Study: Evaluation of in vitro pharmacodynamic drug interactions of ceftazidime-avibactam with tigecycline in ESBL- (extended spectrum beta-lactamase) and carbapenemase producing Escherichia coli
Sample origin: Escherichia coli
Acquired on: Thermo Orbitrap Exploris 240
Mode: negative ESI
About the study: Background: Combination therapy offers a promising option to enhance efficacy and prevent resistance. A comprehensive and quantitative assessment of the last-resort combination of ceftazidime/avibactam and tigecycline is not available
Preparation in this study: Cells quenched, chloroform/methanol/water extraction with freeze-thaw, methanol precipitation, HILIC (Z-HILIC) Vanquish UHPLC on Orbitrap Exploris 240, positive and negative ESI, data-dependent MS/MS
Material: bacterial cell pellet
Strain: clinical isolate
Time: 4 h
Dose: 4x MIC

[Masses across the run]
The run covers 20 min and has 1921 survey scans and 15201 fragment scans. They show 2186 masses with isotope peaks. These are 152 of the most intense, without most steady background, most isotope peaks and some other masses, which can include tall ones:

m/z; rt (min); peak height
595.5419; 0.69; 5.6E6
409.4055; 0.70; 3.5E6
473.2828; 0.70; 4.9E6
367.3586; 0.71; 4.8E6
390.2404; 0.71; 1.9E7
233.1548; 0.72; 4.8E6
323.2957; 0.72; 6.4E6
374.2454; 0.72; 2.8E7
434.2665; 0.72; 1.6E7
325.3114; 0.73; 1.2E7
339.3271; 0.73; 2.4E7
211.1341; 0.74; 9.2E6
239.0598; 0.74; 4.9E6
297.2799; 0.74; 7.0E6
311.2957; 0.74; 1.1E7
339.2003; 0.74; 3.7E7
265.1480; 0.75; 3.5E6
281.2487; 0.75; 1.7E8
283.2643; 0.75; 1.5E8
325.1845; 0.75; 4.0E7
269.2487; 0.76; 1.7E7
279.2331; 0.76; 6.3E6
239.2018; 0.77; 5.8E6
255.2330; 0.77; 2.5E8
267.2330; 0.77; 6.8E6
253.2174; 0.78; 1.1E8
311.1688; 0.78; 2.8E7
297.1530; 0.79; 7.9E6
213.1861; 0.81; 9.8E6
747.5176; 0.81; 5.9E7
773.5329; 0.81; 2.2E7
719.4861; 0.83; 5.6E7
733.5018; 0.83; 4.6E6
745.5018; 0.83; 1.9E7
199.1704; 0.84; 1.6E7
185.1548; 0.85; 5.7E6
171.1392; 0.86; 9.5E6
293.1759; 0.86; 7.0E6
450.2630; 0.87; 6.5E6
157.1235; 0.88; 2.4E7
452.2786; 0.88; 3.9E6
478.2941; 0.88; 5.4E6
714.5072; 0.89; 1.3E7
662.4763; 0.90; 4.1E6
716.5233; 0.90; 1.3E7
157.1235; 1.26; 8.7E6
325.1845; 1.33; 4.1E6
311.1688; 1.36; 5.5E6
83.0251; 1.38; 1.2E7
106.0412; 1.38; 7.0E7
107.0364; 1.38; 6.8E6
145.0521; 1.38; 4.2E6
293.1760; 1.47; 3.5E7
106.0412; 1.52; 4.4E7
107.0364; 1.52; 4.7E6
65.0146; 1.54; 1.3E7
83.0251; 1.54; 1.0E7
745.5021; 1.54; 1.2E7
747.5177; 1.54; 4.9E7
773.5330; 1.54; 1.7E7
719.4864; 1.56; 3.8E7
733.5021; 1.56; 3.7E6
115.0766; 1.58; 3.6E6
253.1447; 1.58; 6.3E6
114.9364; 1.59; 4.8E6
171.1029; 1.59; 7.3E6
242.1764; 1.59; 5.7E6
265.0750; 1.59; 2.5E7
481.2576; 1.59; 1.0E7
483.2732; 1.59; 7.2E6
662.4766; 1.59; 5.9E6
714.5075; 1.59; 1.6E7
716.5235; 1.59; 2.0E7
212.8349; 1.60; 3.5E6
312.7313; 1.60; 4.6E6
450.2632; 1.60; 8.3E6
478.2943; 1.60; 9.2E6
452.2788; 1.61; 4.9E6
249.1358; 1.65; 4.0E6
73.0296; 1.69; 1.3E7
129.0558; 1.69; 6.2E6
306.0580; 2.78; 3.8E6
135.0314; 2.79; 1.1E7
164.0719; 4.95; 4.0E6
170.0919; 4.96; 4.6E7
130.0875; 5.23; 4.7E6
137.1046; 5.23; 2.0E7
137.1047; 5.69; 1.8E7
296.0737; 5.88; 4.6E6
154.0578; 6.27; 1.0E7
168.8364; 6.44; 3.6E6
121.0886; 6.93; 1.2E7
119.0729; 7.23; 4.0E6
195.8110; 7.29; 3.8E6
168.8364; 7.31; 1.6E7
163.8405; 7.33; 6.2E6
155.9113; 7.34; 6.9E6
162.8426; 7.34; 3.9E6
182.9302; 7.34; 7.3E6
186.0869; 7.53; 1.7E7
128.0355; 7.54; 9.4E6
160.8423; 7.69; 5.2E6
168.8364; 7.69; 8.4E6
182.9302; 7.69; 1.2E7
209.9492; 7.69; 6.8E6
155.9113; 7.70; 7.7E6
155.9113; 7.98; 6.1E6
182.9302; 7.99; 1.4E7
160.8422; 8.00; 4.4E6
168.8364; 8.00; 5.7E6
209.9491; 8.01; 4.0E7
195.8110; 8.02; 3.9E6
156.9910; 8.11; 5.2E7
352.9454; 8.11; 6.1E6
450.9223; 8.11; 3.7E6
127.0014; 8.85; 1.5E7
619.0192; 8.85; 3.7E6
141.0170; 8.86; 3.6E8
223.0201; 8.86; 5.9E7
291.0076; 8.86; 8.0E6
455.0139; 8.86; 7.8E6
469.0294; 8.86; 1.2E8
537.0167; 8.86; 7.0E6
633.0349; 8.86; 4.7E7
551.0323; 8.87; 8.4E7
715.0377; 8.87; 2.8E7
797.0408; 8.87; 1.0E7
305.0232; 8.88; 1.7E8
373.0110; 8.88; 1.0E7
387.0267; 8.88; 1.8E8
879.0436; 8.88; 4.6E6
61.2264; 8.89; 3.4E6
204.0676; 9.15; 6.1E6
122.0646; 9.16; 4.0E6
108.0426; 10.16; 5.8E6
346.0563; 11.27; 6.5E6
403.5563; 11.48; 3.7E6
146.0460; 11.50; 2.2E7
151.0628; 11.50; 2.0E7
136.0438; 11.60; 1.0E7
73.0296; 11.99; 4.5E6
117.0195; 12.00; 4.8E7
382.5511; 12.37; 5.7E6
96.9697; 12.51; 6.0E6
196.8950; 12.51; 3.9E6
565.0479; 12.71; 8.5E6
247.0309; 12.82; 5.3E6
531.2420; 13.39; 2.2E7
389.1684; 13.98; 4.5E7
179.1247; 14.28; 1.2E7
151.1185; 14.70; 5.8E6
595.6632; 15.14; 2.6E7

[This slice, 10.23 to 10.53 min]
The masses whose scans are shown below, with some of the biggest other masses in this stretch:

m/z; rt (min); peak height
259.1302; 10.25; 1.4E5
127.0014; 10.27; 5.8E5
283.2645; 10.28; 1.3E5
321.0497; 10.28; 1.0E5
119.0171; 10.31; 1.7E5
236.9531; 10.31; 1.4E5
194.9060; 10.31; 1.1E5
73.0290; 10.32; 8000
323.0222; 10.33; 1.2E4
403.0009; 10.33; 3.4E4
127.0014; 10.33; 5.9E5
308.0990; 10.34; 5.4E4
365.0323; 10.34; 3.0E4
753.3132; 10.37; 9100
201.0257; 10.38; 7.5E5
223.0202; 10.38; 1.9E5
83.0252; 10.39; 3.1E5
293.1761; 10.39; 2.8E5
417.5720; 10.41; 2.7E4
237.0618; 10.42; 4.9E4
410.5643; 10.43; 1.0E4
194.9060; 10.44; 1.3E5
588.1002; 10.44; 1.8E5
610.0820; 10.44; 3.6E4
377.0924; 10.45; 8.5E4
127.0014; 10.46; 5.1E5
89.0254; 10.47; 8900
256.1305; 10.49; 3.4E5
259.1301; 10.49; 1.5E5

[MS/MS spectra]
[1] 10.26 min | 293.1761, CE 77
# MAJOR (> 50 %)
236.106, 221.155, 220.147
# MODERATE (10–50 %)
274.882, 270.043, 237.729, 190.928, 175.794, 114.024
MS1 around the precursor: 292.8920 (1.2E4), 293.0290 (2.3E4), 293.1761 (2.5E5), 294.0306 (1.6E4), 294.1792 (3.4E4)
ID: Formula candidates: C17H25O4- 0.84. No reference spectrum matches.

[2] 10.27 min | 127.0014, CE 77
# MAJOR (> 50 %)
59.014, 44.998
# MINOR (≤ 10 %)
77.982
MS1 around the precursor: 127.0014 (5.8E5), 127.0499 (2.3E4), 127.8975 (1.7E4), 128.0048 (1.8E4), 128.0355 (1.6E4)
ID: Probably not a sample metabolite as such: salt cluster ion, C3H4O4Na-. A better scan would help confirm this. (p = 0.95)

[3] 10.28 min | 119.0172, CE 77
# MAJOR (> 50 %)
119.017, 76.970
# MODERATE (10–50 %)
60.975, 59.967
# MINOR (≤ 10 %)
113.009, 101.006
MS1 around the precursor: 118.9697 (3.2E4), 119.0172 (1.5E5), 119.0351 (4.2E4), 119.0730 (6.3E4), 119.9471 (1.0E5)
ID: Ion formula probably C4H7O2S-. (p = 0.51) The spectrum may be mixed.
Assigned peaks:
  119.017 C4H7O2S- (precursor)
  101.006 C4H5OS- loss of H2O
  76.970 CHO2S- loss of C3H6
  60.975 CHOS- loss of C3H6O

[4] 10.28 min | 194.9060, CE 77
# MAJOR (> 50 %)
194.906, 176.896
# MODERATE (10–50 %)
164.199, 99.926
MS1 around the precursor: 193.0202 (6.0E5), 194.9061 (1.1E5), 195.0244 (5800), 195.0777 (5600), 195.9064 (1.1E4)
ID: Reads as inorganic or metal-containing ion. A better scan would help confirm this. (p = 0.78)

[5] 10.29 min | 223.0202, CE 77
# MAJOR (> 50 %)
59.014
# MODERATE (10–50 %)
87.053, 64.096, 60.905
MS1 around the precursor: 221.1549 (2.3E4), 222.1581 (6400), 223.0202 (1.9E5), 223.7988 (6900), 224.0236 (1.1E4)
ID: Probably not a sample metabolite as such: salt cluster ion, C6H9O6Na2-. A better scan would help confirm this. (p = 0.95)

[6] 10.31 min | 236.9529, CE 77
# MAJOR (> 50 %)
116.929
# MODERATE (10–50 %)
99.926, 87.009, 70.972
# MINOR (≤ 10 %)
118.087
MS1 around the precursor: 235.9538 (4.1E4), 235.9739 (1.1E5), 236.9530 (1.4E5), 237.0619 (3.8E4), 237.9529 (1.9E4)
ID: Reads as inorganic or metal-containing ion. A better scan would help confirm this. (p = 0.78)

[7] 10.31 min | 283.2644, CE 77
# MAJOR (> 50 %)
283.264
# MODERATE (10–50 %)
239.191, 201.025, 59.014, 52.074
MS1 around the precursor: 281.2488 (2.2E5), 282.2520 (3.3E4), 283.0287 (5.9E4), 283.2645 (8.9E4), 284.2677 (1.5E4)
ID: Likely formula C18H36O2 ([M-H]-, ion C18H35O2-).

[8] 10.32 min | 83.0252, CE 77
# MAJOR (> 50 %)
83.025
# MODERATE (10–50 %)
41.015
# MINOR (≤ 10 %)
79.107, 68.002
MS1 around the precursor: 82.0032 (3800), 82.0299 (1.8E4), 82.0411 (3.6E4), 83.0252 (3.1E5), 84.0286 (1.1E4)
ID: Likely formula C3H4N2O ([M-H]-, ion C3H3N2O-). (p = 0.78).
Ranked candidates for C3H4N2O [M-H]-:
  1,3-Dihydroimidazol-2-one, O=c1[nH]cc[nH]1, p=0.28
  Cyanoacetamide, N#CCC(N)=O, p=0.04
  not listed, p=0.68
Assigned peaks:
  83.025 C3H3N2O- (precursor)
  68.002 C2N2O-•

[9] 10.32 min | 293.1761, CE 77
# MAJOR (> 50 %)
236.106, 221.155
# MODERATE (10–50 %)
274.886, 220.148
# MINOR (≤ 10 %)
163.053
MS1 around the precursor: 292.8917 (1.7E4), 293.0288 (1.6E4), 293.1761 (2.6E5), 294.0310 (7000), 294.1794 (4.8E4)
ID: Formula candidates: C17H25O4- 0.90. If right, neutral C15H22O2, [M+CH3COO]-. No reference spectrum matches.

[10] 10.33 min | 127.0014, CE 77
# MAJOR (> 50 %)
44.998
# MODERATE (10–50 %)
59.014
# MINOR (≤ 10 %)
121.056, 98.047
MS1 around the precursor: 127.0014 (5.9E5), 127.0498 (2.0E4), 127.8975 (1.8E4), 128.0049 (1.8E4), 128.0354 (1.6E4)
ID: Probably not a sample metabolite as such: salt cluster ion, C3H4O4Na-. (p = 0.97)

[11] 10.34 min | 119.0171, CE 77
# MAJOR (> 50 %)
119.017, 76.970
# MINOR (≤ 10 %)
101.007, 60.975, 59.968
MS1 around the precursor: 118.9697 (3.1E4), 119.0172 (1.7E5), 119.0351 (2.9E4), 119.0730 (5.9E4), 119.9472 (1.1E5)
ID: Ion formula probably C4H7O2S-. (p = 0.51).
Assigned peaks:
  119.017 C4H7O2S- (precursor)
  101.007 C4H5OS- loss of H2O
  76.970 CHO2S- loss of C3H6
  60.975 CHOS- loss of C3H6O

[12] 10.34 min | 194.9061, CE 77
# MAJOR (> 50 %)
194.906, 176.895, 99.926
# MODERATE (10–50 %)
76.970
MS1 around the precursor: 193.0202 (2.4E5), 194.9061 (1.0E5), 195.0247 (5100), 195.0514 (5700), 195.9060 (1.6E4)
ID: Reads as inorganic or metal-containing ion. (p = 0.80)

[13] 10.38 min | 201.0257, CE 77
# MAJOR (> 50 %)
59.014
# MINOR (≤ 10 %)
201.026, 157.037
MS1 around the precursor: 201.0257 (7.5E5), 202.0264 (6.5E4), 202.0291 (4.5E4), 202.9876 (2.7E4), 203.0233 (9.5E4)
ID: Formula candidates: C5H13O4S2- 0.13. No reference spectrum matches.

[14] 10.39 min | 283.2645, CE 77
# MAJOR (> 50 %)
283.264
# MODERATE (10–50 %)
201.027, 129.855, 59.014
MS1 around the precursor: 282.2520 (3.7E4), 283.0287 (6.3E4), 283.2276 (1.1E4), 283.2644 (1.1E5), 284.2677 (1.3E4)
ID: Likely formula C18H36O2 ([M-H]-, ion C18H35O2-).

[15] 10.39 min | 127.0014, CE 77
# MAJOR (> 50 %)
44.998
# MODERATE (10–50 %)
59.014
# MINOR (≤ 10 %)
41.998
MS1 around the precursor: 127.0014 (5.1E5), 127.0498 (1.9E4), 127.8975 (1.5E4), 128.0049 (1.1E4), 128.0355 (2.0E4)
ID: Probably not a sample metabolite as such: salt cluster ion, C3H4O4Na-. (p = 0.97)

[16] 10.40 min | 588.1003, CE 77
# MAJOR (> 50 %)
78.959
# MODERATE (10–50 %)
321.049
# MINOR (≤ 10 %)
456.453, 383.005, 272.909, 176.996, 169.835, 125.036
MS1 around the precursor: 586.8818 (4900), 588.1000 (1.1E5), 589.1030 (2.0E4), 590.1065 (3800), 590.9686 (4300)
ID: [M-H]- of C18H29N3O15P2; a weak lead is TDP-Fuc-4-Nac, CC(=O)NC1C(C)OC(OP(=O)(O)OP(=O)(O)OCC2OC(n3cc(C)c(=O)[nH]c3=O)CC2O)C(O)C1O or something close to it. (p = 0.52).
Ranked candidates for C18H29N3O15P2 [M-H]-:
  TDP-Fuc-4-Nac, CC(=O)NC1C(C)OC(OP(=O)(O)OP(=O)(O)OCC2OC(n3cc(C)c(=O)[nH]c3=O)CC2O)C(O)C1O, p=0.13
  CC(=O)NC1C(O)C(C)OC(OP(=O)(O)OP(=O)(O)OCC2OC(n3cc(C)c(=O)[nH]c3=O)CC2O)C1O, p=0.08
  COC1C(C)OC(OP(=O)(O)OP(=O)(O)OCC2OC(n3cc(C)c(=O)[nH]c3=O)CC2O)CC1(C)[N+](=O)[O-], p=0.03
  CC(=O)NC1C(OP(=O)(O)OP(=O)(O)OCC2OC(n3cc(C)c(=O)[nH]c3=O)CC2O)OC(C)C(O)C1O (in silico), p=0.03
  not listed, p=0.73
Assigned peaks:
  383.005 C10H13N2O10P2-
  321.049 C10H14N2O8P-
  176.996 C5H6O5P-
  125.036 C5H5N2O2-
  78.959 O3P-

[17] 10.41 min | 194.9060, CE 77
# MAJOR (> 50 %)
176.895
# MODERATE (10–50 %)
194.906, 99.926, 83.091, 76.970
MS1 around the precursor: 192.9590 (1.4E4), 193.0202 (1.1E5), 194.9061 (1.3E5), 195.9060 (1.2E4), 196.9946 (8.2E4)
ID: Reads as inorganic or metal-containing ion. (p = 0.80)

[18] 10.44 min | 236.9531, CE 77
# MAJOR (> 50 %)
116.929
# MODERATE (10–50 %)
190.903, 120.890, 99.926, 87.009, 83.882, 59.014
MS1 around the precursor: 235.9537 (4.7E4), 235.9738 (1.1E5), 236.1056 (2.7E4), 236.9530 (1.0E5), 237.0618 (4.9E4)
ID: Formula: undetermined. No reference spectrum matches.

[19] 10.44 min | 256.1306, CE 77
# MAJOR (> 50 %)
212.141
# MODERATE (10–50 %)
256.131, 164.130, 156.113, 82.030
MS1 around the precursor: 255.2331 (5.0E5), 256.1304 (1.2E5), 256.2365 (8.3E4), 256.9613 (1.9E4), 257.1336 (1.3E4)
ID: Likely formula C11H19N3O4 ([M-H]-, ion C11H18N3O4-). (p = 0.71).
Ranked candidates for C11H19N3O4 [M-H]-:
  PyroGlu-Lys, NCCCCC(NC(=O)C1CCC(=O)N1)C(=O)O, p=0.17
  NCCCCC(N)C(=O)N1C(=O)CCC1C(=O)O (in silico), p=0.04
  not listed, p=0.79
Assigned peaks:
  256.131 C11H18N3O4- (precursor)
  212.141 C10H18N3O2- loss of CO2
  82.030 C4H4NO-

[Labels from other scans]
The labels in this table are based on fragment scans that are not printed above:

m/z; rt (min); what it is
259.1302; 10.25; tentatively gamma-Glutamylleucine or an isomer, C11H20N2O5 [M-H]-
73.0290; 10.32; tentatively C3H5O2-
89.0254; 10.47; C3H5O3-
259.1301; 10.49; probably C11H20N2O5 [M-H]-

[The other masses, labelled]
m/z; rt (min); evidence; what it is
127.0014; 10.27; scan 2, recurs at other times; probably a salt cluster ion (perhaps background, or a peak's tail)
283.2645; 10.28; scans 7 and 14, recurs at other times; probably C18H36O2 [M-H]- (perhaps background, or a peak's tail)
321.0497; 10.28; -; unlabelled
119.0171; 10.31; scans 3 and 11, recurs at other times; tentatively C4H7O2S- (the spectrum may be mixed) (perhaps background, or a peak's tail)
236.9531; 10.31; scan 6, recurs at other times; probably an inorganic or metal-containing ion (perhaps background, or a peak's tail)
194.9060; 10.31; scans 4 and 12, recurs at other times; probably an inorganic or metal-containing ion (perhaps background, or a peak's tail)
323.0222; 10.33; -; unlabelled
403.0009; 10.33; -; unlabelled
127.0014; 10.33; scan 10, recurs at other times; probably a salt cluster ion (perhaps background, or a peak's tail)
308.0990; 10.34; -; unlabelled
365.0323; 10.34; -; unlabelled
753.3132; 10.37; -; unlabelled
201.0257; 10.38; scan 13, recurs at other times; unlabelled (perhaps background, or a peak's tail)
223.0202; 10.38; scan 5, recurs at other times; probably a salt cluster ion (perhaps background, or a peak's tail)
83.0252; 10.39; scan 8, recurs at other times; probably C3H4N2O [M-H]- (perhaps background, or a peak's tail)
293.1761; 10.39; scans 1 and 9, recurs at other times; unlabelled (perhaps background, or a peak's tail)
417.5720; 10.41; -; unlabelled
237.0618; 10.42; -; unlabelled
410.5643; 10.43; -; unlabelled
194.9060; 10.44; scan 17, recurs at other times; probably an inorganic or metal-containing ion (perhaps background, or a peak's tail)
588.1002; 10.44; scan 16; tentatively TDP-Fuc-4-Nac or an isomer, C18H29N3O15P2 [M-H]-
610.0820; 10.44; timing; probably [M+Na-2H]- of the molecule that gives 588.1002 (tentatively TDP-Fuc-4-Nac or an isomer)
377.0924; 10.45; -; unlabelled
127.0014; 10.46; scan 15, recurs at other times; probably a salt cluster ion (perhaps background, or a peak's tail)
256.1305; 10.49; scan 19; probably C11H19N3O4 [M-H]-

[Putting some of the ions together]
- At 10.44 min, 2 masses probably come from one molecule, tentatively TDP-Fuc-4-Nac or an isomer (C18H29N3O15P2): 588.1002 [M-H]- and 610.0820 [M+Na-2H]-.